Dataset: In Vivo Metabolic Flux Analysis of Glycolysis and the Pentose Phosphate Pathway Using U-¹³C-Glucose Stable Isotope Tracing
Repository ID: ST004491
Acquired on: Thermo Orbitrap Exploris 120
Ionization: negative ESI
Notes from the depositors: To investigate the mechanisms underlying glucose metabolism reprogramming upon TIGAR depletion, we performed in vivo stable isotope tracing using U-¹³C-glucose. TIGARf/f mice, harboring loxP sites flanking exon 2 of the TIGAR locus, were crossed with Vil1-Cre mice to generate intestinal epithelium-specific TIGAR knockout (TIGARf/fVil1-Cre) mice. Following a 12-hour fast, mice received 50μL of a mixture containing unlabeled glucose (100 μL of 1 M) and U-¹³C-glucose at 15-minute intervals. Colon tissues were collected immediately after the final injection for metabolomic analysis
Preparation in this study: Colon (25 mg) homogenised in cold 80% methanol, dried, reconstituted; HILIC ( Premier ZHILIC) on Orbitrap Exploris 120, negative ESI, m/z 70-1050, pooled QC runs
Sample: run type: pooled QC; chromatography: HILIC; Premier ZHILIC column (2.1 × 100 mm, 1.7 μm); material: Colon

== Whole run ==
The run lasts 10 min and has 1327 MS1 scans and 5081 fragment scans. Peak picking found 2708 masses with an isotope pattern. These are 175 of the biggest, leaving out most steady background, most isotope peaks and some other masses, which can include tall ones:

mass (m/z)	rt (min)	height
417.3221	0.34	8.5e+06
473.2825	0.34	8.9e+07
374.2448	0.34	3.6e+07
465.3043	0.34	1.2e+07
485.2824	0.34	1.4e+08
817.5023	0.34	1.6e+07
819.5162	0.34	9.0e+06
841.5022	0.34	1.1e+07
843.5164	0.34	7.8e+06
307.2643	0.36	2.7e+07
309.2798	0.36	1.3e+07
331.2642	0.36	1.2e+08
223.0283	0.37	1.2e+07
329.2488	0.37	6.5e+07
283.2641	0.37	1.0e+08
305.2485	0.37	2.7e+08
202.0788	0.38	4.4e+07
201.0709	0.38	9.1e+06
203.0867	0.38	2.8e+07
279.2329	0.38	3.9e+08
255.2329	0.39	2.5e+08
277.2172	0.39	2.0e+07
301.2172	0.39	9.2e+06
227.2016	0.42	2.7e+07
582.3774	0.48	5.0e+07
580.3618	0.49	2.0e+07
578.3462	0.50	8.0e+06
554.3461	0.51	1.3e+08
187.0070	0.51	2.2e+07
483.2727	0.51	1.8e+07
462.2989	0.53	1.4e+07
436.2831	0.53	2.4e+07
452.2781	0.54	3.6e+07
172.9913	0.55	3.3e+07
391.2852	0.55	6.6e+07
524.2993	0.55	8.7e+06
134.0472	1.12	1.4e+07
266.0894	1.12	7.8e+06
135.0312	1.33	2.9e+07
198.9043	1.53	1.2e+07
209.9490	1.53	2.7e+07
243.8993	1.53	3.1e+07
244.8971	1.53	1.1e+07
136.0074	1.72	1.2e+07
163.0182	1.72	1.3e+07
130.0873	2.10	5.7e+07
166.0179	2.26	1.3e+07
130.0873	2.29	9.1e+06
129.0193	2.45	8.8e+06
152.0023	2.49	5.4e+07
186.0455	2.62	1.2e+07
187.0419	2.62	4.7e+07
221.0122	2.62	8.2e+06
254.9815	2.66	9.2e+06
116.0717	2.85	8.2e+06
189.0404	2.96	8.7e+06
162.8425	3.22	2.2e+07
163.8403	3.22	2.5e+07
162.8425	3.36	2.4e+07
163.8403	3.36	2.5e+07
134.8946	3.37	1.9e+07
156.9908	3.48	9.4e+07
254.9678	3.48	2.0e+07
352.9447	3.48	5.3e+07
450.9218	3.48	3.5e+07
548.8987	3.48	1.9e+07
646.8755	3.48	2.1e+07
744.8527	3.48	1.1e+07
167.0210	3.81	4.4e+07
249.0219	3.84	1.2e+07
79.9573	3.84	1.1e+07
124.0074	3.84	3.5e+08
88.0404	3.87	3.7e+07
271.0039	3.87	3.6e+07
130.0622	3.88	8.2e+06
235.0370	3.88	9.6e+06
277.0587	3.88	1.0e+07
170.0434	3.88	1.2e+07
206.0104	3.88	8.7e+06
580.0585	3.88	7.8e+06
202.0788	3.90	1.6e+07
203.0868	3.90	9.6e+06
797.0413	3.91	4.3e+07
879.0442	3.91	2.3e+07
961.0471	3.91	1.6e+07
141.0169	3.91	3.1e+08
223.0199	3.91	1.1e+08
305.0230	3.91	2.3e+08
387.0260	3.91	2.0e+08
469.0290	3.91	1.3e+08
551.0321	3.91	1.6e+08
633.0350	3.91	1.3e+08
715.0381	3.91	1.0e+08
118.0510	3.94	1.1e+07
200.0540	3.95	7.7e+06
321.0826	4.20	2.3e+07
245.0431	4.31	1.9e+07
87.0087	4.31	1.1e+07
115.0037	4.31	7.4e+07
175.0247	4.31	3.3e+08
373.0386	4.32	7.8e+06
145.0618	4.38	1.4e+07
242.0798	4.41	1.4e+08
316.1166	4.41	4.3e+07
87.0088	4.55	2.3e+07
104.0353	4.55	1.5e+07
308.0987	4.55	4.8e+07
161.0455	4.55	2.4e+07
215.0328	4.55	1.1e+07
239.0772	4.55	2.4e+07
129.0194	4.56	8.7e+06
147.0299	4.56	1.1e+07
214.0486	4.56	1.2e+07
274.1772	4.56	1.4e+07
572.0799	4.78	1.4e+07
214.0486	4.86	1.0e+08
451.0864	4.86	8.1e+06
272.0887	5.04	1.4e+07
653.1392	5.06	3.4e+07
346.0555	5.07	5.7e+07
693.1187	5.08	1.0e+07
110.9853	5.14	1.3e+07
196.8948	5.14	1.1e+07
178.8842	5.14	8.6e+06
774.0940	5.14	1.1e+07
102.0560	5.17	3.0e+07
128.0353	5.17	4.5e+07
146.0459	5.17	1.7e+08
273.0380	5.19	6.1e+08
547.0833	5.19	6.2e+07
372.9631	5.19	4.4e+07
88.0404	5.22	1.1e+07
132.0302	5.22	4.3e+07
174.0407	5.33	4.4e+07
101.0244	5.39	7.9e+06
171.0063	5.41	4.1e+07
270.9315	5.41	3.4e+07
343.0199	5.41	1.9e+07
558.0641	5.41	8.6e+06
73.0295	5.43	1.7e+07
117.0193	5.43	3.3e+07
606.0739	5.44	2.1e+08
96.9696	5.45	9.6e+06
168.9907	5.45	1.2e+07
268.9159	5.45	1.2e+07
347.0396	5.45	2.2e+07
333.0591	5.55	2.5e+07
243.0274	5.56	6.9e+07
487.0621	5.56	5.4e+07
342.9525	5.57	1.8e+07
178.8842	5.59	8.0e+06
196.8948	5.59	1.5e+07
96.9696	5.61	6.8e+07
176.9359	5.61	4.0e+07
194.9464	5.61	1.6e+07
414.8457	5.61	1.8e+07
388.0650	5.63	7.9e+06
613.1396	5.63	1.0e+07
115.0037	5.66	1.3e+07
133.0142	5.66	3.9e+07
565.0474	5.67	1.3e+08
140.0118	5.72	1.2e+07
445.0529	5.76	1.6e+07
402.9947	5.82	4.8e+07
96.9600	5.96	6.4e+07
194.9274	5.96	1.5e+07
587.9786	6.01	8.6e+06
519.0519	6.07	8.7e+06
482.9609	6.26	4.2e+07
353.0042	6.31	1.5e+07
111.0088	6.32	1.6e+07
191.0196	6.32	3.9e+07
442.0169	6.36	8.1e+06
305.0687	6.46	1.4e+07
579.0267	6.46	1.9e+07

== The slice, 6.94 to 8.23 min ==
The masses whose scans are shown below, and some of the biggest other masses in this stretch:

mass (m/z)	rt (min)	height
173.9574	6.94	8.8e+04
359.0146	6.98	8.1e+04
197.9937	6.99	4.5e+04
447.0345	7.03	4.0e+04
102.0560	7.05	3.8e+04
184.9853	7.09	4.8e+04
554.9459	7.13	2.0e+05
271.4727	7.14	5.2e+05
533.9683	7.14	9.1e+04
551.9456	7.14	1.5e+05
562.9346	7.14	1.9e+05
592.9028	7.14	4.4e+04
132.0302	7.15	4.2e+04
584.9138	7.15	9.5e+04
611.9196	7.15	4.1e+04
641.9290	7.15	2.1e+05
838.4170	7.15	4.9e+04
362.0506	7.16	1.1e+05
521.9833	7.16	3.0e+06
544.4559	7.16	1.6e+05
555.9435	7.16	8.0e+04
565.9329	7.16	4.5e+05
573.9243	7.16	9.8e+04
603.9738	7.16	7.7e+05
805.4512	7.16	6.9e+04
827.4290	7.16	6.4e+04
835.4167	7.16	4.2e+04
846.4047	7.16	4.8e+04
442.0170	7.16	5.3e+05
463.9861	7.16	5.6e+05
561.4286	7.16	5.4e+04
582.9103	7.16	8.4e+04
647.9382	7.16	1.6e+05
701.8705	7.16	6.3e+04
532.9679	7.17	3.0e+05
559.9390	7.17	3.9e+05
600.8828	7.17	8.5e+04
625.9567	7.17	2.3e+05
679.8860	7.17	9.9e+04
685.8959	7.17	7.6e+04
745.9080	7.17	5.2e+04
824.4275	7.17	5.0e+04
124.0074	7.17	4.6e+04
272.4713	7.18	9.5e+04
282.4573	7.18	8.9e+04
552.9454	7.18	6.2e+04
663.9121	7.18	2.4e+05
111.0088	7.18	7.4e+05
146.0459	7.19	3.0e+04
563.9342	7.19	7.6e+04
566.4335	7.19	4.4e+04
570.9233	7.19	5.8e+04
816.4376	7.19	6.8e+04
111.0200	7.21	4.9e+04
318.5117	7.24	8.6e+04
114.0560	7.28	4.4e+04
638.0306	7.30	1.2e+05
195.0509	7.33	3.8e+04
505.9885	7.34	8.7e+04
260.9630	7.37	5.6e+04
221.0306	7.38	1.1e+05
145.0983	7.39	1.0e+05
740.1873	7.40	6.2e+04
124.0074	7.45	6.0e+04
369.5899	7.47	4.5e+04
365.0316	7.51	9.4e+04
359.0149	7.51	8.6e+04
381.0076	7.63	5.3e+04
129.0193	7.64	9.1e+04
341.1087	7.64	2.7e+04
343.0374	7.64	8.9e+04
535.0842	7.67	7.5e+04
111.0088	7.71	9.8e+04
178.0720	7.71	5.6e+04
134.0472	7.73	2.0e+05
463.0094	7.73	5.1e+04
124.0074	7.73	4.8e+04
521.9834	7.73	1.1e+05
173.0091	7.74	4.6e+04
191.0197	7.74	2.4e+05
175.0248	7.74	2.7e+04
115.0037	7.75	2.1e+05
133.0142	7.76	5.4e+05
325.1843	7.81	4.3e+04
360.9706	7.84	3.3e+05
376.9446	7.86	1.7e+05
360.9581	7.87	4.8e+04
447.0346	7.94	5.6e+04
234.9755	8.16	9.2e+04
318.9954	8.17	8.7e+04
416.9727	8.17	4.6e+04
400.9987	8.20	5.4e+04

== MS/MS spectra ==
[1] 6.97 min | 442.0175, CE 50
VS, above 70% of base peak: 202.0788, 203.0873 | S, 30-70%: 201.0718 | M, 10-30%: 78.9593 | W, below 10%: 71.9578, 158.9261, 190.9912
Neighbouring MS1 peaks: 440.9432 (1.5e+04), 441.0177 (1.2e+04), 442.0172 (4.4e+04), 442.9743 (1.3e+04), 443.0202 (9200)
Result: Likely copper adduct ion: CuC14H19O12-. (p = 0.54)

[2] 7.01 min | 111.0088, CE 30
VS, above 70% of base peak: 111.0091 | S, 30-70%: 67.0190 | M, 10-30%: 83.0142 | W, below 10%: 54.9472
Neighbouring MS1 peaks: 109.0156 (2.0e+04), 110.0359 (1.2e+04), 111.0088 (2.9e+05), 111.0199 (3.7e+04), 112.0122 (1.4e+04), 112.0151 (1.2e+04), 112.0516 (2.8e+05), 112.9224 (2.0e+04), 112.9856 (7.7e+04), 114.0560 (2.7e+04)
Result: Likely formula C5H4O3 ([M-H]-, ion C5H3O3-). (p = 0.90).
Ranked candidates for C5H4O3 [M-H]-:
5-oxo-2H-furan-3-carbaldehyde, O=CC1=CC(=O)OC1, p=0.12
3-Furoic acid, O=C(O)c1ccoc1, p=0.07
Itaconic anhydride, C=C1CC(=O)OC1=O, p=0.06
not listed, p=0.75
Assigned peaks:
67.0190 = C4H3O- (loss of CO2)
83.0142 = C4H3O2- (loss of CO)
111.0091 = C5H3O3- (precursor)

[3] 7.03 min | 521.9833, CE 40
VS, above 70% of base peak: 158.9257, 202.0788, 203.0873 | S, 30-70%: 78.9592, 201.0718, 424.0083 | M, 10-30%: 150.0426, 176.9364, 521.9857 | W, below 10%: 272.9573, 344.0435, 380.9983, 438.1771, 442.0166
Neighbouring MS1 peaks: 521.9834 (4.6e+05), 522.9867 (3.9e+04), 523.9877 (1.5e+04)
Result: Composition C10H15N5O14P3-; not identified further.

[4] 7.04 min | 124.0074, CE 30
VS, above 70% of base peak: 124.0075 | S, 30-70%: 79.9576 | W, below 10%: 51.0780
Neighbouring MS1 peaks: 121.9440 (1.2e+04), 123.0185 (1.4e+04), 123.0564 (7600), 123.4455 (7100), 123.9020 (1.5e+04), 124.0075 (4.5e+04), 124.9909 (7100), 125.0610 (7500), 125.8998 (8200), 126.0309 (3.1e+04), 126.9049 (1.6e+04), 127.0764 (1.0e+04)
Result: Likely formula C2H7NO3S ([M-H]-, ion C2H6NO3S-). This scan alone may not settle the call. (p = 0.91).
Ranked candidates for C2H7NO3S [M-H]-:
Taurine, NCCS(=O)(=O)O, p=0.43
N-hydroxyethanesulfonimidic acid, CCS(=O)(O)=NO, p=0.03
dimethylsulfamic acid, CN(C)S(=O)(=O)O, p=0.03
not listed, p=0.51

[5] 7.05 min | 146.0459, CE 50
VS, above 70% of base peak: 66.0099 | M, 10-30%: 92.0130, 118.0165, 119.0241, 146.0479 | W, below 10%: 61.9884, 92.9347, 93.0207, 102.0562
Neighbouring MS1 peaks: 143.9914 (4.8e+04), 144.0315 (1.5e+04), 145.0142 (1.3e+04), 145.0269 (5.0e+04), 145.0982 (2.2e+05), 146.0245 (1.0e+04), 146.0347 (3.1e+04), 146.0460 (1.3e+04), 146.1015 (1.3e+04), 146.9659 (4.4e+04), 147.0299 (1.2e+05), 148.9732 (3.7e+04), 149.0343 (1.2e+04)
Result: Composition C5H8NO4-; not identified further. The spectrum may be mixed.

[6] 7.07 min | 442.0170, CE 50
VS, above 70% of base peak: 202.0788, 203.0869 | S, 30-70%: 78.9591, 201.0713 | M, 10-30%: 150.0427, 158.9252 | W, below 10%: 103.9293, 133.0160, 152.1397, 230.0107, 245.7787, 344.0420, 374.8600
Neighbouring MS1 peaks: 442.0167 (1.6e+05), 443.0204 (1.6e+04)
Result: Likely copper adduct ion: CuC14H19O12-. (p = 0.54)

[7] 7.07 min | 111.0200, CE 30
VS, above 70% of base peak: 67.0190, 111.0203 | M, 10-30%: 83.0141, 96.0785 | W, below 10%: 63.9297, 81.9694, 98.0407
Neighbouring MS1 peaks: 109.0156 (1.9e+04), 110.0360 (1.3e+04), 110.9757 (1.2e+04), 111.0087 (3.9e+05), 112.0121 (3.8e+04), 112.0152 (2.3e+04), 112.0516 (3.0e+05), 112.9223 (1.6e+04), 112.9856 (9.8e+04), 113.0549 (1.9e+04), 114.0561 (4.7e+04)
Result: By mass alone: 83.0141 C4H3O2-, 67.0190 C4H3O-. The spectrum may be mixed.

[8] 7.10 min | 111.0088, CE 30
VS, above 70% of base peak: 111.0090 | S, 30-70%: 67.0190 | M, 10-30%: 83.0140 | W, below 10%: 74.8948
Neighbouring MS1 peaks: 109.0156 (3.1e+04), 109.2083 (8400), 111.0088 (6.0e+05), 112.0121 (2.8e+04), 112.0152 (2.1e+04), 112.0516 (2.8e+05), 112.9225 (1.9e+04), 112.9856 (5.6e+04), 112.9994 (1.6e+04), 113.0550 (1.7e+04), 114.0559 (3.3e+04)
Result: Likely formula C5H4O3 ([M-H]-, ion C5H3O3-). (p = 0.90).
Ranked candidates for C5H4O3 [M-H]-:
5-oxo-2H-furan-3-carbaldehyde, O=CC1=CC(=O)OC1, p=0.08
Itaconic anhydride, C=C1CC(=O)OC1=O, p=0.06
3-Furoic acid, O=C(O)c1ccoc1, p=0.05
not listed, p=0.81
Assigned peaks:
67.0190 = C4H3O- (loss of CO2)
83.0140 = C4H3O2- (loss of CO)
111.0090 = C5H3O3- (precursor)

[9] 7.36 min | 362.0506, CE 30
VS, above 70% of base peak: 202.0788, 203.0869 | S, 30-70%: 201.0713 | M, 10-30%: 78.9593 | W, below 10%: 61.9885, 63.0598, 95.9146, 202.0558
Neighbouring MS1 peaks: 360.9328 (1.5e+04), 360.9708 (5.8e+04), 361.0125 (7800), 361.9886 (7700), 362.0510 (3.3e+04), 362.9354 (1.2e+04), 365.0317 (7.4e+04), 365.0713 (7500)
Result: Formula candidates: C22H14Cl2N- 0.36.

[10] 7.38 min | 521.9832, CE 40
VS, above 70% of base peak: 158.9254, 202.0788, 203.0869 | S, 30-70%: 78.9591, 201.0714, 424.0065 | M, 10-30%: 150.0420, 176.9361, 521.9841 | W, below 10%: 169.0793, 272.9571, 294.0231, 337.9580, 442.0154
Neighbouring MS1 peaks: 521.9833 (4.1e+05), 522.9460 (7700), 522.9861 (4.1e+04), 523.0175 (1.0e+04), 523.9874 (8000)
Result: Composition C10H15N5O14P3-; not identified further.

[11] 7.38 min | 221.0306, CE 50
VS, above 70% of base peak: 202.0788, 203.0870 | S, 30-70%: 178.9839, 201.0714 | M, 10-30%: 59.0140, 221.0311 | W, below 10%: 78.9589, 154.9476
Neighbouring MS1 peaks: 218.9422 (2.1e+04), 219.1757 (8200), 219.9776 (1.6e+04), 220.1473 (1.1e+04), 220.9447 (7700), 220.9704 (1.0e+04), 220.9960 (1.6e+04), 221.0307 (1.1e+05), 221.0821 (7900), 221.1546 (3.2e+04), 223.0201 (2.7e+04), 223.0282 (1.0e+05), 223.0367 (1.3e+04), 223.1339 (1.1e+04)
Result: Tentative composition C7H9O8-. This ion alone may not settle the call. Some main peaks are unassigned, so the spectrum may be mixed.

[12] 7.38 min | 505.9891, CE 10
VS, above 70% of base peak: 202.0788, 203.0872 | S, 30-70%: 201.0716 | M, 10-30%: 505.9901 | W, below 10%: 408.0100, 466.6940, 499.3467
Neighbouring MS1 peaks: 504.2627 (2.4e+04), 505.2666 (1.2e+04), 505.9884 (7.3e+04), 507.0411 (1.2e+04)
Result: Likely copper adduct ion: CuC13H18N3O12Cl-. (p = 0.57)

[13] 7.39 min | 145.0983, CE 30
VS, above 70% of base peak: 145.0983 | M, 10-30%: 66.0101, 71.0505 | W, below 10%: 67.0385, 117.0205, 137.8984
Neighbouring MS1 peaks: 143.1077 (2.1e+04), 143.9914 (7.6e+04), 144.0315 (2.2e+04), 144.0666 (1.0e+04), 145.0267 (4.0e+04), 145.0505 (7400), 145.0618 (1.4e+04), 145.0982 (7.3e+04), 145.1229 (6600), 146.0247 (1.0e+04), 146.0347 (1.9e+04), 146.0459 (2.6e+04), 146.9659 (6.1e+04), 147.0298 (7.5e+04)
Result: Tentative composition C6H13N2O2-.

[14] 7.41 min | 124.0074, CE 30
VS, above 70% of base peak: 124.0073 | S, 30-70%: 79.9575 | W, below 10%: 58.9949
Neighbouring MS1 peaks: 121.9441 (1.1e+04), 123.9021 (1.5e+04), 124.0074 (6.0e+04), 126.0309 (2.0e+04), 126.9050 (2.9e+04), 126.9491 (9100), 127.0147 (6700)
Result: Likely formula C2H7NO3S ([M-H]-, ion C2H6NO3S-). This scan alone may not settle the call. (p = 0.86).
Ranked candidates for C2H7NO3S [M-H]-:
Taurine, NCCS(=O)(=O)O, p=0.39
dimethylsulfamic acid, CN(C)S(=O)(=O)O, p=0.04
not listed, p=0.57

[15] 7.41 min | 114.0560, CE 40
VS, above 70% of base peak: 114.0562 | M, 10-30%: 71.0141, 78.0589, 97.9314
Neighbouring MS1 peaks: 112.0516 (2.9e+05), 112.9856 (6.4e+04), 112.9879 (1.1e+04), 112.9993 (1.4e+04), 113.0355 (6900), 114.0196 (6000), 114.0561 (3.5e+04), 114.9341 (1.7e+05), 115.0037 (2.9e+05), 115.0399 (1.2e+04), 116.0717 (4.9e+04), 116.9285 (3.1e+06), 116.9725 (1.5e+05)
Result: Tentative composition C5H8NO2-.

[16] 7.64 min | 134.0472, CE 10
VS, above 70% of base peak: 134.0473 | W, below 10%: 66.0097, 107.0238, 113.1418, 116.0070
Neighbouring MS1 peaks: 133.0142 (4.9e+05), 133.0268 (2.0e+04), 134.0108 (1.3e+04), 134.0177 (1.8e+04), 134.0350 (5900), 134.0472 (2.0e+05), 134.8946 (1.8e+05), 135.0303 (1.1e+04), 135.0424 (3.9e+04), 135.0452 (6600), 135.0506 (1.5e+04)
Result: Composition C5H4N5-; not identified further. (p = 1.00)

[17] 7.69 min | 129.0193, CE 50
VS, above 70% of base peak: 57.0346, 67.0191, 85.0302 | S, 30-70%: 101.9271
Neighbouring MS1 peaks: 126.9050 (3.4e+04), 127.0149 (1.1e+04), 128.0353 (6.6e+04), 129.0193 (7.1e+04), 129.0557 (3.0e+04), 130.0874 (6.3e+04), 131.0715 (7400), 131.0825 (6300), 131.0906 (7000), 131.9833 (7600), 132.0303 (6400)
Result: Composition C5H5O4-; not identified further. (p = 0.99).
Assigned peaks:
57.0346 = C3H5O- (loss of C2O3)
67.0191 = C4H3O- (loss of CH2O3)
85.0302 = C4H5O2- (loss of CO2)

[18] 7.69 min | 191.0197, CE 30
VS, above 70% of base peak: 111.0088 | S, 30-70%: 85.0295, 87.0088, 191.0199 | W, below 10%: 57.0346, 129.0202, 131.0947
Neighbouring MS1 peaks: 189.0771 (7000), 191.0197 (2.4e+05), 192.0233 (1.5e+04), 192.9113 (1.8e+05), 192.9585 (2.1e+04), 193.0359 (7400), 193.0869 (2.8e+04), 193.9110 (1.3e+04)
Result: [M-H]-, C6H8O7, O=C(O)CC(O)(CC(=O)O)C(=O)O, Citric acid [level 2] Regioisomers cannot be ruled out by MS2.
Assigned peaks:
57.0346 = C3H5O-
85.0295 = C4H5O2-
87.0088 = C3H3O3-
111.0088 = C5H3O3- (loss of CH4O4)
129.0202 = C5H5O4- (loss of CH2O3)
191.0199 = C6H7O7- (precursor)

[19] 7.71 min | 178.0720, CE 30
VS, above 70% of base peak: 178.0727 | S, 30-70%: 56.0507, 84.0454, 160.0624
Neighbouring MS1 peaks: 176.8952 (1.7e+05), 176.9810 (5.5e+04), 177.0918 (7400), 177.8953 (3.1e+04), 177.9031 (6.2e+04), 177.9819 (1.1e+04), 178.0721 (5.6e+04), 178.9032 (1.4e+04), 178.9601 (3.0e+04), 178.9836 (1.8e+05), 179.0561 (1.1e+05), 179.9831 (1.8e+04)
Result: Composition C6H12NO5-; not identified further. (p = 0.99).
Ranked candidates for C6H13NO5 [M-H]-:
Tricine, O=C(O)CNC(CO)(CO)CO, p=0.29
2-(2,3-dihydroxypropylamino)-3-hydroxypropanoic acid, O=C(O)C(CO)NCC(O)CO, p=0.03
not listed, p=0.68
Assigned peaks:
56.0507 = C3H6N-
84.0454 = C4H6NO- (loss of C2H6O4)
160.0624 = C6H10NO4- (loss of H2O)
178.0727 = C6H12NO5- (precursor)

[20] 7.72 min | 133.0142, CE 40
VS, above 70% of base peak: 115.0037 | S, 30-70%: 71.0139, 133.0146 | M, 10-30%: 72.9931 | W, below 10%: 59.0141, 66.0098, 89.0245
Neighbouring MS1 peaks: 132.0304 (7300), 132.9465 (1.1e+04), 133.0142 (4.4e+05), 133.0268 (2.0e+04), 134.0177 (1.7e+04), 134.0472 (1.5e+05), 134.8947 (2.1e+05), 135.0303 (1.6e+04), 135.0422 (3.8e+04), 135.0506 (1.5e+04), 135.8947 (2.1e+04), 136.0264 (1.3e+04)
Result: Composition C4H5O5-; not identified further. (p = 1.00). Likely class: Hydroxy acids and derivatives.
Assigned peaks:
71.0139 = C3H3O2- (loss of CH2O3)
72.9931 = C2HO3- (loss of C2H4O2)
89.0245 = C3H5O3- (loss of CO2)
115.0037 = C4H3O4- (loss of H2O)
133.0146 = C4H5O5- (precursor)

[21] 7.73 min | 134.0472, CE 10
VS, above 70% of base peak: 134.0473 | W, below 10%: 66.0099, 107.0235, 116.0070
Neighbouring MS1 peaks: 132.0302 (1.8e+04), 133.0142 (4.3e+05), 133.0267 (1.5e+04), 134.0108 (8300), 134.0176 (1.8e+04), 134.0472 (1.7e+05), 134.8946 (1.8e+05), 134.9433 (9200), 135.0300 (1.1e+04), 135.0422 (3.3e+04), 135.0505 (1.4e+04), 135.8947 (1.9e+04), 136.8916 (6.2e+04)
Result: Composition C5H4N5-; not identified further. (p = 1.00)

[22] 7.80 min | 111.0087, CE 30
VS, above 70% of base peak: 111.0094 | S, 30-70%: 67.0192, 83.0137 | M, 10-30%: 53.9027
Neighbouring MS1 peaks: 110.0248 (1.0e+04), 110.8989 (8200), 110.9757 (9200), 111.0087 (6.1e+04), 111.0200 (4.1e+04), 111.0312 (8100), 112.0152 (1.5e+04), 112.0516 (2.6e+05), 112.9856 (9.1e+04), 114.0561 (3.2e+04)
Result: Composition C5H3O3-; not identified further. May be an in-source fragment. (p = 1.00).
Assigned peaks:
67.0192 = C4H3O- (loss of CO2)
83.0137 = C4H3O2- (loss of CO)
111.0094 = C5H3O3- (precursor)

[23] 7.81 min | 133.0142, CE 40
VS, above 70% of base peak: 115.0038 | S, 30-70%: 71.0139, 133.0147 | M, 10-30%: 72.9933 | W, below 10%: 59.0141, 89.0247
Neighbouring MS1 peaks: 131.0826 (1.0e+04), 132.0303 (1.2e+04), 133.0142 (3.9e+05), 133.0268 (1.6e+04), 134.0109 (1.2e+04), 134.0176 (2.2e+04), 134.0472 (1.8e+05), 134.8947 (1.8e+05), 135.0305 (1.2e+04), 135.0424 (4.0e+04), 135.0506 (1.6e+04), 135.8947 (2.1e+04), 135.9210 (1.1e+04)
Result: Composition C4H5O5-; not identified further. (p = 1.00).
Assigned peaks:
71.0139 = C3H3O2- (loss of CH2O3)
72.9933 = C2HO3- (loss of C2H4O2)
89.0247 = C3H5O3- (loss of CO2)
115.0038 = C4H3O4- (loss of H2O)
133.0147 = C4H5O5- (precursor)

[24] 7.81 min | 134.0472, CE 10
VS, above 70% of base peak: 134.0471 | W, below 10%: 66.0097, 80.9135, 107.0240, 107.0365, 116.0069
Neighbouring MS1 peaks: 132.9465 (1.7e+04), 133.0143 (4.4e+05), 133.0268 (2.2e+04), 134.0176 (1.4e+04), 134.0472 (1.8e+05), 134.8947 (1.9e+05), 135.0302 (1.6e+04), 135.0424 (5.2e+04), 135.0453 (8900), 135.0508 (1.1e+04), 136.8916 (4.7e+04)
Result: Composition C5H4N5-; not identified further. (p = 1.00).
Assigned peaks:
107.0365 = C4H3N4- (loss of HCN)
134.0471 = C5H4N5- (precursor)

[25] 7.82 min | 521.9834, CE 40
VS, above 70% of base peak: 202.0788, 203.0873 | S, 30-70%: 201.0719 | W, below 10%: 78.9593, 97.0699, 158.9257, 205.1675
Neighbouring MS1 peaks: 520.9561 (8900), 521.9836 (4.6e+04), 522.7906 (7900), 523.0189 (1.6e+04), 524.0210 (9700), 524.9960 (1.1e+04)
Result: Composition C10H15N5O14P3-; not identified further.

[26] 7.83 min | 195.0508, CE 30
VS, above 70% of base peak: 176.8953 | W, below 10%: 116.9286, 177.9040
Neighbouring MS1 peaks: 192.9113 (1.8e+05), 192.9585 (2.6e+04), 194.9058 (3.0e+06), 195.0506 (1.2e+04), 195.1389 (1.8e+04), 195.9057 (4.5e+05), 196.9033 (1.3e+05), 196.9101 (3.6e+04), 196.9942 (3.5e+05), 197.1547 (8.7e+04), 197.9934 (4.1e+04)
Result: Tentative composition C6H11O7-. The spectrum may be mixed.

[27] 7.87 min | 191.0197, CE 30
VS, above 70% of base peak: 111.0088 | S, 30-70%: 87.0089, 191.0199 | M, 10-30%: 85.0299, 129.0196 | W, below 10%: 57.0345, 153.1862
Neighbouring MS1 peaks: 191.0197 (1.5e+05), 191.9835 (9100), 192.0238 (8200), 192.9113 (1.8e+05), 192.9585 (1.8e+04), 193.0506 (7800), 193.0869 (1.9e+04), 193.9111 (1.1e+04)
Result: [M-H]- of Citric acid (C6H8O7); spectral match. O=C(O)CC(O)(CC(=O)O)C(=O)O A positional isomer or stereoisomer could give the same spectrum. Compound class: Organic acids and derivatives / Carboxylic acids and derivatives.
Assigned peaks:
57.0345 = C3H5O-
85.0299 = C4H5O2-
87.0089 = C3H3O3-
111.0088 = C5H3O3- (loss of CH4O4)
129.0196 = C5H5O4- (loss of CH2O3)
191.0199 = C6H7O7- (precursor)

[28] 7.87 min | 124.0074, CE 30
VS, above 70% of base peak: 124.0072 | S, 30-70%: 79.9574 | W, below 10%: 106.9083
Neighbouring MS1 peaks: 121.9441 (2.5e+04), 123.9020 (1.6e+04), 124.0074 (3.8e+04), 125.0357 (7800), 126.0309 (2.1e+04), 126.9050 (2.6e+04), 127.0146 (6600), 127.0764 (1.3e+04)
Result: Likely formula C2H7NO3S ([M-H]-, ion C2H6NO3S-). This scan alone may not settle the call. (p = 0.91).
Ranked candidates for C2H7NO3S [M-H]-:
Taurine, NCCS(=O)(=O)O, p=0.44
dimethylsulfamic acid, CN(C)S(=O)(=O)O, p=0.03
not listed, p=0.53

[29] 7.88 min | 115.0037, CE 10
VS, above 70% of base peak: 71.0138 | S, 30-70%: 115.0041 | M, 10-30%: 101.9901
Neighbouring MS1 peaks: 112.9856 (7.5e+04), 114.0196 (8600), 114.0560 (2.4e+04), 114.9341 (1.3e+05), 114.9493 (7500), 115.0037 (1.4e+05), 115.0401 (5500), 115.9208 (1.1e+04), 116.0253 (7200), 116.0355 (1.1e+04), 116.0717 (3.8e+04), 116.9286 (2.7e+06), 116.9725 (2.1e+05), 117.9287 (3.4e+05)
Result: [M-H]- of C4H4O4; best candidate, uncertain: Fumaric acid, O=C(O)C=CC(=O)O. This scan alone may not settle the call. (p = 0.62) The spectrum may be mixed.
Ranked candidates for C4H4O4 [M-H]-:
Fumaric acid, O=C(O)C=CC(=O)O, p=0.62
not listed, p=0.38
Assigned peaks:
71.0138 = C3H3O2- (loss of CO2)
115.0041 = C4H3O4- (precursor)

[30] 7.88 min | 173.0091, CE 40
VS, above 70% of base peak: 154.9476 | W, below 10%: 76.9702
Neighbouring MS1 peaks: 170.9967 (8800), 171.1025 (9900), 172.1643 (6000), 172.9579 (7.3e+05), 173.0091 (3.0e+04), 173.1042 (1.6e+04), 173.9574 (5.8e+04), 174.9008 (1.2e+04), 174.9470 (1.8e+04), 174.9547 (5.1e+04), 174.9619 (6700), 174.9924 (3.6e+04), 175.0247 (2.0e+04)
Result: Composition C6H5O6-; not identified further. This ion alone may not settle the call. Some main peaks are unassigned, so the spectrum may be mixed. The spectrum may be mixed.

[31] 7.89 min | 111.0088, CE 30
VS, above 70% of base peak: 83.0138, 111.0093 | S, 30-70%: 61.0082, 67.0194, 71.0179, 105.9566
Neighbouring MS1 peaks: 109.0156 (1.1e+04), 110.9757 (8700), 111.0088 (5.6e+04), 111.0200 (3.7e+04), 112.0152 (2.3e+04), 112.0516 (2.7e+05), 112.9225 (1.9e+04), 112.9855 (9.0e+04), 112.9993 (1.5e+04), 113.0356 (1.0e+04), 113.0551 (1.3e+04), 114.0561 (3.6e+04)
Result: Likely formula C5H4O3 ([M-H]-, ion C5H3O3-).

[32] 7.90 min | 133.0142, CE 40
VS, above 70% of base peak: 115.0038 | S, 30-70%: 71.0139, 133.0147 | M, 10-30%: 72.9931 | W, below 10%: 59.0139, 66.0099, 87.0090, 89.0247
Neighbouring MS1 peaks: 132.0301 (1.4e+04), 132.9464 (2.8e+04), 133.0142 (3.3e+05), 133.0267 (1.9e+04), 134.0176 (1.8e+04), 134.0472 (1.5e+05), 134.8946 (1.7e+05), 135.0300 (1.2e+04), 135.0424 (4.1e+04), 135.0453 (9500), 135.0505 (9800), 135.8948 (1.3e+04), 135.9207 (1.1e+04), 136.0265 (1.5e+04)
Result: Malic acid, C4H6O5, [M-H]-, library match (level 2). SMILES C(O)(CC(=O)O)C(=O)O.
Assigned peaks:
71.0139 = C3H3O2- (loss of CH2O3)
72.9931 = C2HO3- (loss of C2H4O2)
87.0090 = C3H3O3- (loss of CH2O2)
89.0247 = C3H5O3- (loss of CO2)
115.0038 = C4H3O4- (loss of H2O)
133.0147 = C4H5O5- (precursor)

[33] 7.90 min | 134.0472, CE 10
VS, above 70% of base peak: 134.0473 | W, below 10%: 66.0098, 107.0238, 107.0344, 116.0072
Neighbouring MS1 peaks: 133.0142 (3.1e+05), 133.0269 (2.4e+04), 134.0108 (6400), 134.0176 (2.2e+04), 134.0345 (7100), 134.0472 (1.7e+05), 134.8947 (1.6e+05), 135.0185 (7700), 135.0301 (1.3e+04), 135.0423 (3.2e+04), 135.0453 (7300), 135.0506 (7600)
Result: Composition C5H4N5-; not identified further. (p = 1.00)

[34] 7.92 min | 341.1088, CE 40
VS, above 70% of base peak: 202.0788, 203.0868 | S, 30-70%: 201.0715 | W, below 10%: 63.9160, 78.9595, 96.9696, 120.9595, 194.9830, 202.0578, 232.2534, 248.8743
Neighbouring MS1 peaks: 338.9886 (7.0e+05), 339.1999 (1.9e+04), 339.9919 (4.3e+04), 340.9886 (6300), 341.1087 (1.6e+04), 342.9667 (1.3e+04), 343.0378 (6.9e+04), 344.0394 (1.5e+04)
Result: Formula candidates: C15H22N2O3PS- 0.30.

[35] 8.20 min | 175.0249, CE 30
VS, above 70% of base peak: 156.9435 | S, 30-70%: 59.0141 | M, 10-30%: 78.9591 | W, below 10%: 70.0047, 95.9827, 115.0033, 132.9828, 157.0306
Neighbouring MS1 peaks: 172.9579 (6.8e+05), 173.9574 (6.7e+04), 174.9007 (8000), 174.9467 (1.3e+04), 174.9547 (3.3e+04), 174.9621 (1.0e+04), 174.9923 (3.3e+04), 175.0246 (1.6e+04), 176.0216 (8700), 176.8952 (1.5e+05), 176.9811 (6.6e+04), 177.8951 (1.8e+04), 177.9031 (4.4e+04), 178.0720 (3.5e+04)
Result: Composition C6H7O6-; not identified further. Some main peaks are unassigned, so the spectrum may be mixed. The spectrum may be mixed.

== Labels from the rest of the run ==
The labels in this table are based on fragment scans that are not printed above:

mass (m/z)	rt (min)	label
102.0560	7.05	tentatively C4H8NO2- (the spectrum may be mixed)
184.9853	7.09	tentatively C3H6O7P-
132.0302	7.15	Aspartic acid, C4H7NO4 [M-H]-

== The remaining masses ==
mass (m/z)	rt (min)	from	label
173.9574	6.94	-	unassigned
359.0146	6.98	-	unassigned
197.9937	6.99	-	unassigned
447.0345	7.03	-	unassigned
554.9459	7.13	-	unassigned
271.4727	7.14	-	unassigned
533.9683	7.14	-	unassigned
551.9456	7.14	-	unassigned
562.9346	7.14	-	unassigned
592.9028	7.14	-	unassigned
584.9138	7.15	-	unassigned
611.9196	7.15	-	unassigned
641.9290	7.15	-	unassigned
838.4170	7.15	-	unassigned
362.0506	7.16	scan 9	unassigned
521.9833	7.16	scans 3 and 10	probably C10H15N5O14P3-
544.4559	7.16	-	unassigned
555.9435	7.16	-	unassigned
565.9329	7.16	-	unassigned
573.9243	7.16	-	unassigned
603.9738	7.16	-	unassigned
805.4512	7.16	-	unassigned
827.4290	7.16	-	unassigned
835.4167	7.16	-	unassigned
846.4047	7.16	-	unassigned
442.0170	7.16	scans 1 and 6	probably a copper adduct ion
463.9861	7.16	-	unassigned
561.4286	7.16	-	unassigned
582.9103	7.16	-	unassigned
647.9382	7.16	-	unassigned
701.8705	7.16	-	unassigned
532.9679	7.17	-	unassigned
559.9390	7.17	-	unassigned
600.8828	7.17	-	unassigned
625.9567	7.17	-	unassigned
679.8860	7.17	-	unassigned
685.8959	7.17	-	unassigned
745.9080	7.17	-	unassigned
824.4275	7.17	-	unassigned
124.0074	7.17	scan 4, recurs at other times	probably C2H7NO3S [M-H]- (perhaps background, or a peak's tail)
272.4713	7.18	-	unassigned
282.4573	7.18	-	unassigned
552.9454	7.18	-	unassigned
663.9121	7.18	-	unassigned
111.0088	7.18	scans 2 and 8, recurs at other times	probably C5H4O3 [M-H]- (perhaps background, or a peak's tail)
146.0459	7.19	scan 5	probably C5H8NO4- (the spectrum may be mixed)
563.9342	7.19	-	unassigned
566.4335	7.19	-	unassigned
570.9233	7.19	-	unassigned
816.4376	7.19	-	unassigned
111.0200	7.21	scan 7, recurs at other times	unassigned (perhaps background, or a peak's tail)
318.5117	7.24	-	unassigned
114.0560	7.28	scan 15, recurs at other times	tentatively C5H8NO2- (perhaps background, or a peak's tail)
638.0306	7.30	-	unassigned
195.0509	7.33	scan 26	tentatively C6H11O7- (the spectrum may be mixed)
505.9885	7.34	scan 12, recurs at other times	probably a copper adduct ion (perhaps background, or a peak's tail)
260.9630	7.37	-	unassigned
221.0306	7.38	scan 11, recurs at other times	tentatively C7H9O8- (the spectrum may be mixed) (perhaps background, or a peak's tail)
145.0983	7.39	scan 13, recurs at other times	tentatively C6H13N2O2- (perhaps background, or a peak's tail)
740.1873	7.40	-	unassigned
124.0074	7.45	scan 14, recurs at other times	probably C2H7NO3S [M-H]- (perhaps background, or a peak's tail)
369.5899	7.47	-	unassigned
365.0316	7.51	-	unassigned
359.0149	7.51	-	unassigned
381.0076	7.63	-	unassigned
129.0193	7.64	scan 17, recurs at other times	C5H5O4- (perhaps background, or a peak's tail)
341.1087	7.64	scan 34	unassigned
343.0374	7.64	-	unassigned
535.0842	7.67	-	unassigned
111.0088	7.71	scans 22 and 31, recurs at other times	probably C5H4O3 [M-H]- (perhaps background, or a peak's tail)
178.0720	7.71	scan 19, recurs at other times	C6H12NO5- (perhaps background, or a peak's tail)
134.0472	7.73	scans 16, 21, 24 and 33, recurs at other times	C5H4N5- (perhaps background, or a peak's tail)
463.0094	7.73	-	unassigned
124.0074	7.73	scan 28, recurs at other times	probably C2H7NO3S [M-H]- (perhaps background, or a peak's tail)
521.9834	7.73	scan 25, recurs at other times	probably C10H15N5O14P3- (perhaps background, or a peak's tail)
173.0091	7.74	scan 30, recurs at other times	probably C6H5O6- (the spectrum may be mixed) (perhaps background, or a peak's tail)
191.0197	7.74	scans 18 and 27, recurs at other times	putatively Citric acid, C6H8O7 [M-H]- (perhaps background, or a peak's tail)
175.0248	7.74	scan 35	probably C6H7O6- (the spectrum may be mixed)
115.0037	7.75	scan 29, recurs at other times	tentatively Fumaric acid, C4H4O4 [M-H]- (the spectrum may be mixed) (perhaps background, or a peak's tail)
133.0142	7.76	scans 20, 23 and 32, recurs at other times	putatively Malic acid, C4H6O5 [M-H]- (perhaps background, or a peak's tail)
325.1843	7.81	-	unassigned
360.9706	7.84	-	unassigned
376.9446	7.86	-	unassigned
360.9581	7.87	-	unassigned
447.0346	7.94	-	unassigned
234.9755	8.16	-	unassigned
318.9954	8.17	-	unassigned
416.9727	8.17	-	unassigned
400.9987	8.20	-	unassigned